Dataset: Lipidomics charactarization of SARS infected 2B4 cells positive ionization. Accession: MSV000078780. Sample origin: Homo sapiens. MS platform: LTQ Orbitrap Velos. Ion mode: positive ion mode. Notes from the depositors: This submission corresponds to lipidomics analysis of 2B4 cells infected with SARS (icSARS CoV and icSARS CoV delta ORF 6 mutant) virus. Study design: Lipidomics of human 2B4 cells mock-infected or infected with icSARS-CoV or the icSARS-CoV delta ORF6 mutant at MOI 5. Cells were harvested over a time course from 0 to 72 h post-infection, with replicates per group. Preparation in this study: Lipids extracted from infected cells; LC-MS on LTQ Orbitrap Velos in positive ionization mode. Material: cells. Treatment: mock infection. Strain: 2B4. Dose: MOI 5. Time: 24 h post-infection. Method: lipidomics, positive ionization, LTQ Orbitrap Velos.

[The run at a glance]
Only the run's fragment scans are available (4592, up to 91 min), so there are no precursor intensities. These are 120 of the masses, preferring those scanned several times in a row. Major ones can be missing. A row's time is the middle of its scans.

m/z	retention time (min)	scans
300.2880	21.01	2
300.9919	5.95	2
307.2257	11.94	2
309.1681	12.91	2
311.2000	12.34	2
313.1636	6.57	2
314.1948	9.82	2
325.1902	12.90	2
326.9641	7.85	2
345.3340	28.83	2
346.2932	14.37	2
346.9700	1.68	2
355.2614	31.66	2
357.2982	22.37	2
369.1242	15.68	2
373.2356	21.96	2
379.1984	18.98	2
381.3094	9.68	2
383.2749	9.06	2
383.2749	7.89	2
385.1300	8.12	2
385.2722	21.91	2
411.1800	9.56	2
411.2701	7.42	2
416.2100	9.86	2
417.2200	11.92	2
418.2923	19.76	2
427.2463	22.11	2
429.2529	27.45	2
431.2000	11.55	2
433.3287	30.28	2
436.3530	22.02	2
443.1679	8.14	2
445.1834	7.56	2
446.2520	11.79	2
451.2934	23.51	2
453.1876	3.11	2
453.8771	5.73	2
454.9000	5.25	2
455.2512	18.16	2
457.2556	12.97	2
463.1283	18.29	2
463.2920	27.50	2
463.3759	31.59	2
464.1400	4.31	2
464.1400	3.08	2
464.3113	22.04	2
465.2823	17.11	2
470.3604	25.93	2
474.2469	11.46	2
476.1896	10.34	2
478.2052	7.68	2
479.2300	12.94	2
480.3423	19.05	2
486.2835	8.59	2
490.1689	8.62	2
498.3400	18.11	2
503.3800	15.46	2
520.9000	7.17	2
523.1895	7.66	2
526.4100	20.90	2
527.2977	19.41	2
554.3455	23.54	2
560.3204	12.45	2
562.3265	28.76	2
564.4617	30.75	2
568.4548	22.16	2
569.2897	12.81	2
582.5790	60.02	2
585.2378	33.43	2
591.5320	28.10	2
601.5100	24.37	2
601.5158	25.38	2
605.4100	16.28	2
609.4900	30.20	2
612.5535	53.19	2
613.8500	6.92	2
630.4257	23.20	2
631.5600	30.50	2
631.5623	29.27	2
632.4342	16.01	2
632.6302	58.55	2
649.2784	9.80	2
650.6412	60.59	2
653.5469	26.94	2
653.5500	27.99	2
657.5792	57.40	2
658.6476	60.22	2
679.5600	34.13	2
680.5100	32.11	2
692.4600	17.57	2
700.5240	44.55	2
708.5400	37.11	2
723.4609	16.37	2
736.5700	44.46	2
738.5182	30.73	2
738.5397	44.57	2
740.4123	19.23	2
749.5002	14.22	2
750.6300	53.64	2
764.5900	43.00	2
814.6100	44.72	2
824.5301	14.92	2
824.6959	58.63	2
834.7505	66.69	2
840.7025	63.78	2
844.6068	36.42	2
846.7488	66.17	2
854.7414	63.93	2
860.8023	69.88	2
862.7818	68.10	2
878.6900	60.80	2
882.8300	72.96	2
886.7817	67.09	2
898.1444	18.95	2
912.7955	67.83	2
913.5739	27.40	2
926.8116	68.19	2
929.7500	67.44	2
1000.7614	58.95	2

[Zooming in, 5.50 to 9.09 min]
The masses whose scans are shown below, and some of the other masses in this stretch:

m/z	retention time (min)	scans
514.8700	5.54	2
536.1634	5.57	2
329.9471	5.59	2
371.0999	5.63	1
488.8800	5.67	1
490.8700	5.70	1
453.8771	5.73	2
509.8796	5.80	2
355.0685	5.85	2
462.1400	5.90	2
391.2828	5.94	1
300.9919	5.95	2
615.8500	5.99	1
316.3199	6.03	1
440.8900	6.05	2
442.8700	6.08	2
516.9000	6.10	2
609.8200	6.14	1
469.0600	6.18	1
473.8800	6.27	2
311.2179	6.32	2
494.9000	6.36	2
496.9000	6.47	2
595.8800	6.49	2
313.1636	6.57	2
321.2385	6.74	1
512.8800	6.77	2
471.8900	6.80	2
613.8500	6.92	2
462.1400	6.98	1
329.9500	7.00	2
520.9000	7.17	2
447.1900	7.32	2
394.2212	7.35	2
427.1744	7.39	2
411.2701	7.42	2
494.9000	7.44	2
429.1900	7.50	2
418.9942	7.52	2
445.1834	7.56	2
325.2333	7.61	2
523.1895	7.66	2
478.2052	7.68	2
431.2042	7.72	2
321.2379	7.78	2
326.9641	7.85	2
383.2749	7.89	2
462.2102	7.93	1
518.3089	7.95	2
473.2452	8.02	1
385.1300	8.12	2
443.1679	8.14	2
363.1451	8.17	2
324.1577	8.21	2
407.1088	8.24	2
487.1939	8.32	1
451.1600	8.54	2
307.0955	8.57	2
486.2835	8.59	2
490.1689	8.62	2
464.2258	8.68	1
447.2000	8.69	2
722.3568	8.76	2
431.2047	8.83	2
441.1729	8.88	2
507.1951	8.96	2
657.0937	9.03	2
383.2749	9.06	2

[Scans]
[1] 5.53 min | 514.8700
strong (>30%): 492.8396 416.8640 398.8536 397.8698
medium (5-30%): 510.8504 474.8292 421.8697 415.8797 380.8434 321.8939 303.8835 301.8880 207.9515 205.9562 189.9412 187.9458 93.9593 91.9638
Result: Likely inorganic or metal-containing ion. (p = 0.80)

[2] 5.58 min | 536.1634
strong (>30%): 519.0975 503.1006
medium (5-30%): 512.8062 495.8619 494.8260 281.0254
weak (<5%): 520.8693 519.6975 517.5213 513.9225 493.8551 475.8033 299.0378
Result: Likely siloxane background ion. This scan alone may not settle the call. (p = 0.93)

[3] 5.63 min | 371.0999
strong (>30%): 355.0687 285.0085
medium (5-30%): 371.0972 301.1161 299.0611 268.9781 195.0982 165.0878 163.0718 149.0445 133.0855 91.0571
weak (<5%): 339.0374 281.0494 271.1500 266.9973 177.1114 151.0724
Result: Likely siloxane background ion. This scan alone may not settle the call. (p = 0.93)

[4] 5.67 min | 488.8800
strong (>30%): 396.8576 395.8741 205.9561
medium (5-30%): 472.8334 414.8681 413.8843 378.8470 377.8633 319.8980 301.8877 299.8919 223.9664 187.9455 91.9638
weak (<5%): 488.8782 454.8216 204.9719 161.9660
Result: Likely inorganic or metal-containing ion. (p = 0.80)

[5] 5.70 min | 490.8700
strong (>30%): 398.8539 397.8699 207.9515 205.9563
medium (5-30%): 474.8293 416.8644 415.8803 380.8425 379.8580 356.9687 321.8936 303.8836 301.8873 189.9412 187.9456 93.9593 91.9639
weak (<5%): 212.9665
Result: Likely inorganic or metal-containing ion. (p = 0.80)

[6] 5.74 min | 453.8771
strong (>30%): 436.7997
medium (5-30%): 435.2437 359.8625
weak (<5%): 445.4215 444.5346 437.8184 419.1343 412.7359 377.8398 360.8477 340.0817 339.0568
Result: Likely inorganic or metal-containing ion. This scan alone may not settle the call. (p = 0.78)

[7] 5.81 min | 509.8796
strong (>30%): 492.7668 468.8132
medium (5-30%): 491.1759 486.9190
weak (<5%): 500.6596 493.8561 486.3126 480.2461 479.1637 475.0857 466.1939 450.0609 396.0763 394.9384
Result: Likely inorganic or metal-containing ion. This scan alone may not settle the call. (p = 0.78)

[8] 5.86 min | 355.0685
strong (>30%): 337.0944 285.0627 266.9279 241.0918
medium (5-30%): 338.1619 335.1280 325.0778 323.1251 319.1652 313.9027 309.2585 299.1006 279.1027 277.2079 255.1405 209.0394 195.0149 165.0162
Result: Likely siloxane background ion. This scan alone may not settle the call. (p = 0.93)

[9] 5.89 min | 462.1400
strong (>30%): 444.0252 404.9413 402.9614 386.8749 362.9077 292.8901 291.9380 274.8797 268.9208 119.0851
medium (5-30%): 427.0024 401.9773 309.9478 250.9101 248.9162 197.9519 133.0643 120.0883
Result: Low-mass fragments fit 119.0851 C9H11+.

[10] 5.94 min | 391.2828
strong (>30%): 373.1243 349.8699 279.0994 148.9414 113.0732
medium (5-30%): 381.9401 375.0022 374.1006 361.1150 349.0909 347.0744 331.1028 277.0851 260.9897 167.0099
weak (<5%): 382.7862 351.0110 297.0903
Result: Tentative composition C24H39O4+. This scan alone may not settle the call. Some main peaks are unassigned, so the spectrum may be mixed.

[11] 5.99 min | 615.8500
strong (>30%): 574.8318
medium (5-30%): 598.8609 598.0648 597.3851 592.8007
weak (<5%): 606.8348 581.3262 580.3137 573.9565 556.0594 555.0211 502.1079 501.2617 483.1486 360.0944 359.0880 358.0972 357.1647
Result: Likely inorganic or metal-containing ion. This scan alone may not settle the call. (p = 0.78)

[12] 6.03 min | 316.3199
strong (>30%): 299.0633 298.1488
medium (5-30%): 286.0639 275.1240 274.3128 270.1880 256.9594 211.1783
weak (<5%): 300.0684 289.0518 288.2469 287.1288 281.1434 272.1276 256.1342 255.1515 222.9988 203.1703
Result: Tentative composition C19H42NO2+. Some main peaks are unassigned, so the spectrum may be mixed.

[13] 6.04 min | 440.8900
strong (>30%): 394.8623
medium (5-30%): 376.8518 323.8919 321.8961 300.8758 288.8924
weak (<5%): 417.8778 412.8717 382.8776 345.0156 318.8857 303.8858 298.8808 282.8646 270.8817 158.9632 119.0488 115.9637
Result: Likely inorganic or metal-containing ion. (p = 0.80)

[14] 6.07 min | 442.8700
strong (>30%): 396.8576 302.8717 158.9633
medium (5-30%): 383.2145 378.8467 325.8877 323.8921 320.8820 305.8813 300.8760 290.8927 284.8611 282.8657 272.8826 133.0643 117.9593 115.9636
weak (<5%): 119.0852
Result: Likely inorganic or metal-containing ion. (p = 0.80)

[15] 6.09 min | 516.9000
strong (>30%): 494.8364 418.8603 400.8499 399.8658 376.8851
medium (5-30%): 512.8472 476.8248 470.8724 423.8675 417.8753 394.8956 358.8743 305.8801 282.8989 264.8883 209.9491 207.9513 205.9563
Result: Likely inorganic or metal-containing ion. (p = 0.80)

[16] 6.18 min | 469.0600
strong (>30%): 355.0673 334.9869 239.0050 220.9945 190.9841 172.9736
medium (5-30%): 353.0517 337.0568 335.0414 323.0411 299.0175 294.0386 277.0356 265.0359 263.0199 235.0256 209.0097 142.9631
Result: Likely metal adduct ion. (p = 0.51)

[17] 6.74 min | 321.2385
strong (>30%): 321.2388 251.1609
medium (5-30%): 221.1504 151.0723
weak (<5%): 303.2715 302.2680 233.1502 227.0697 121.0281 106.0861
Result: Tentative composition C18H34NaO3+. This scan alone may not settle the call. (p = 0.79).
Annotated peaks: m/z 151.0723 C7H12NaO2+ | m/z 221.1504 C12H22NaO2+ | m/z 233.1502 C13H22NaO2+ loss of C5H12O | m/z 251.1609 C13H24NaO3+ loss of C5H10 | m/z 321.2388 C18H34NaO3+ precursor

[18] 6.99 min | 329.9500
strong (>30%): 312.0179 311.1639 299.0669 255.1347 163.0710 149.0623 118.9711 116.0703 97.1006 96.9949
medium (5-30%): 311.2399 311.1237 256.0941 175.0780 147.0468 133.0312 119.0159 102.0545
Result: Low-mass fragments fit 116.0703 C5H10NO2+, 102.0545 C4H8NO2+, 97.1006 C7H13+.

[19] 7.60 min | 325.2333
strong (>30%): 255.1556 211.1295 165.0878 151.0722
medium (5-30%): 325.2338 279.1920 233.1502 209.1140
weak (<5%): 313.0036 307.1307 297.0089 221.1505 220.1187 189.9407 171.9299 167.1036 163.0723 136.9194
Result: Formula candidates: C17H34NaO4+, score 0.08.

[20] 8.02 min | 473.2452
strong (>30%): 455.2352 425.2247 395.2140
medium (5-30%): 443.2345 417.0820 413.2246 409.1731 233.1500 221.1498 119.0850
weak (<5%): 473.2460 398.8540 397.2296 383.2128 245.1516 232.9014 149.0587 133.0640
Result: Losses from the precursor: H2O to 455.2352, C2H4O2 to 413.2246. Low-mass fragments fit 119.0850 C9H11+.

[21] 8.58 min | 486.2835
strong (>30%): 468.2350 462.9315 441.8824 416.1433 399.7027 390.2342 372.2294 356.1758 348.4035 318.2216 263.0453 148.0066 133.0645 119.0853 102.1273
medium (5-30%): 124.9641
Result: Low-mass fragments fit 119.0853 C9H11+, 102.1273 C6H16N+.

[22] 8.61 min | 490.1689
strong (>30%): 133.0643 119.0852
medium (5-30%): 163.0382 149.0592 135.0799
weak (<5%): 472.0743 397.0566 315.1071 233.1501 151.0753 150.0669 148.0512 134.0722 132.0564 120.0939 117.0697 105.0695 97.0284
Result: Formula candidates: C24H28NO10+, score 0.87. Under C24H28NO10+: fragment formulas: 315.1071 C14H19O8+, 163.0382 C9H7O3+, 149.0592 C9H9O2+, 135.0799 C9H11O+, 133.0643 C9H9O+, 119.0852 C9H11+.

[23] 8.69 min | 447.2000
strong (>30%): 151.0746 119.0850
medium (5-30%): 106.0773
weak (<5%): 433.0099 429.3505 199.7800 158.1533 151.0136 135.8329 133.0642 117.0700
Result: Ion C24H31O8+, likely [M+H]+ of C24H30O8; structure open. (p = 0.71).
Annotated peaks: m/z 106.0773 C8H10+• | m/z 117.0700 C9H9+ | m/z 119.0850 C9H11+ | m/z 151.0746 C9H11O2+
Possible structures for C24H30O8 [M+H]+ (probability): COc1ccc(C2OC3COC(c4ccc(C)c(C)c4)OC3C(C(O)CO)O2)cc1OC: 12% | COc1ccc(C2OCC3OC(c4ccc(C)c(C)c4)OC(C(O)CO)C3O2)cc1OC: 9% | not listed: 79%

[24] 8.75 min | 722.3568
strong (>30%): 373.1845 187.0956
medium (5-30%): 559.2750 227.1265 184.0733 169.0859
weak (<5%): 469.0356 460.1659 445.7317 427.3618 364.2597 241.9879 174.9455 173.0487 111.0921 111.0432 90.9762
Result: Ion C33H56NO16+, likely [M+NH4]+ of C33H52O16; structure open. (p = 0.81).
Annotated peaks: m/z 111.0432 C6H7O2+ | m/z 169.0859 C9H13O3+ | m/z 187.0956 C9H15O4+ | m/z 227.1265 C12H19O4+ | m/z 373.1845 C18H29O8+

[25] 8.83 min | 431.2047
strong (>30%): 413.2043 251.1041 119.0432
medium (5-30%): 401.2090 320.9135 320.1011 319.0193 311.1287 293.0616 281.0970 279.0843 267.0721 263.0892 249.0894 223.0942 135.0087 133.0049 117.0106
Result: Ion formula C24H31O7+; adduct and structure open. This scan alone may not settle the call. Some main peaks are unassigned, so the spectrum may be mixed.

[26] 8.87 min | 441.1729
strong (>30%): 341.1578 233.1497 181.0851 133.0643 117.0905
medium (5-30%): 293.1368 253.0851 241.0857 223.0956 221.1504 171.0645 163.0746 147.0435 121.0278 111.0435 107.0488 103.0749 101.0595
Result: Tentative composition C21H29O10+. This scan alone may not settle the call. (p = 0.71).
Annotated peaks: m/z 101.0595 C5H9O2+ | m/z 103.0749 C5H11O2+ | m/z 107.0488 C7H7O+ | m/z 111.0435 C6H7O2+ | m/z 117.0905 C6H13O2+ | m/z 121.0278 C7H5O2+ | m/z 133.0643 C9H9O+ | m/z 147.0435 C9H7O2+ | m/z 163.0746 C10H11O2+ | m/z 171.0645 C8H11O4+ | m/z 181.0851 C10H13O3+ | m/z 223.0956 C12H15O4+ | m/z 241.0857 C15H13O3+ | m/z 293.1368 C16H21O5+ | m/z 341.1578 C17H25O7+
Possible structures for C21H28O10 [M+H]+ (probability): Picrodendrin A, COC(CO)=C1CC2(OC1=O)C1OC1C1(O)C3C(=O)OC(C(OC)C21C)C3(O)C(C)C: 27% | not listed: 73%

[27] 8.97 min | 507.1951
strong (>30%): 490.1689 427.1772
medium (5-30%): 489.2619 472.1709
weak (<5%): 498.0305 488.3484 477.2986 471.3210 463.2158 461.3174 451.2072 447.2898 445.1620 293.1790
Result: Losses from the precursor: NH3 to 490.1689.

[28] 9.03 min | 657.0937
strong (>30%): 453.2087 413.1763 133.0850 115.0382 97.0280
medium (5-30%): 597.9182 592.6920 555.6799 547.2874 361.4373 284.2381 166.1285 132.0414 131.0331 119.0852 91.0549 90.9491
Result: Low-mass fragments fit 119.0852 C9H11+, 115.0382 C5H7O3+, 97.0280 C5H5O2+.

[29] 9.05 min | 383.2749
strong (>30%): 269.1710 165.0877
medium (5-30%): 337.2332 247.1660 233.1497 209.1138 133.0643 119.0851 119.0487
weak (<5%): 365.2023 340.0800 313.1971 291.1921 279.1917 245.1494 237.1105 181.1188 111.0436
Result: Low-mass fragments fit 119.0851 C9H11+.

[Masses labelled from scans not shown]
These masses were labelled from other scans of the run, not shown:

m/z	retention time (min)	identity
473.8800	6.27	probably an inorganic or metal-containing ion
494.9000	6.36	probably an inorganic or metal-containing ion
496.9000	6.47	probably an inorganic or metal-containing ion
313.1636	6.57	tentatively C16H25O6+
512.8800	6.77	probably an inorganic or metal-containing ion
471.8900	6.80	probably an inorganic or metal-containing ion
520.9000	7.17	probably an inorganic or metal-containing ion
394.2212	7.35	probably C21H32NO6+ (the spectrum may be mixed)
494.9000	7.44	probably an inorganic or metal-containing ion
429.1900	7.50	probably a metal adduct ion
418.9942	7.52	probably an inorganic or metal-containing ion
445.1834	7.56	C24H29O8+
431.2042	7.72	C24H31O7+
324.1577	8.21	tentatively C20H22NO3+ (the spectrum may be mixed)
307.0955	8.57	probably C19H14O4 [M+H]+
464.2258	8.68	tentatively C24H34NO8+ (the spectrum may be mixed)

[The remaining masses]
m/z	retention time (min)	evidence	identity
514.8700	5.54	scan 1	probably an inorganic or metal-containing ion
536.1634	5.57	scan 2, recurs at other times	probably a siloxane background ion (perhaps background, or a peak's tail)
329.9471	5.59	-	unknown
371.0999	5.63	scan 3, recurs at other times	probably a siloxane background ion (perhaps background, or a peak's tail)
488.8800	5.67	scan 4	probably an inorganic or metal-containing ion
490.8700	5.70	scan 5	probably an inorganic or metal-containing ion
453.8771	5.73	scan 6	probably an inorganic or metal-containing ion
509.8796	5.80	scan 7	probably an inorganic or metal-containing ion
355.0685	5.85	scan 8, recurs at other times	probably a siloxane background ion (perhaps background, or a peak's tail)
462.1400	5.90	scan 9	unknown
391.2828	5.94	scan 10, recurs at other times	tentatively C24H39O4+ (the spectrum may be mixed) (perhaps background, or a peak's tail)
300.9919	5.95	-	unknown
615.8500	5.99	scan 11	probably an inorganic or metal-containing ion
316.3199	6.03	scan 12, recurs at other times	tentatively C19H42NO2+ (the spectrum may be mixed) (perhaps background, or a peak's tail)
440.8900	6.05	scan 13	probably an inorganic or metal-containing ion
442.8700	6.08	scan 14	probably an inorganic or metal-containing ion
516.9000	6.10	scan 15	probably an inorganic or metal-containing ion
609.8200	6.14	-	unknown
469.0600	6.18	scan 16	probably a metal adduct ion
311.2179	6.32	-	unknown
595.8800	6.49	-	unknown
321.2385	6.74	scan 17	tentatively C18H34NaO3+
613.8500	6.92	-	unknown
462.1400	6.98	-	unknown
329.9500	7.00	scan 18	unknown
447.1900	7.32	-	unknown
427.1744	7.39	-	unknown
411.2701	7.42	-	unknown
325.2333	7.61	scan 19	unknown
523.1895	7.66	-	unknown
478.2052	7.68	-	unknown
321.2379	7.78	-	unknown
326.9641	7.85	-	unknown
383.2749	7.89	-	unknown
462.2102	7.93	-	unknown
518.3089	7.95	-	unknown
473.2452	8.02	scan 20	unknown
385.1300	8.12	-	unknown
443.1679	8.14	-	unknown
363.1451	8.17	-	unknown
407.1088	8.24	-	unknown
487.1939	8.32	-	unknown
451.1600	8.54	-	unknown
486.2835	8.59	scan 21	unknown
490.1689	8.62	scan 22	unknown
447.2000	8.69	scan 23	probably C24H30O8 [M+H]+
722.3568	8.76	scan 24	probably C33H52O16 [M+NH4]+
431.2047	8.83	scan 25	probably C24H31O7+ (the spectrum may be mixed)
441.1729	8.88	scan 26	tentatively C21H29O10+
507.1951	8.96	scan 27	unknown
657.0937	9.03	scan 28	unknown
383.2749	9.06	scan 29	unknown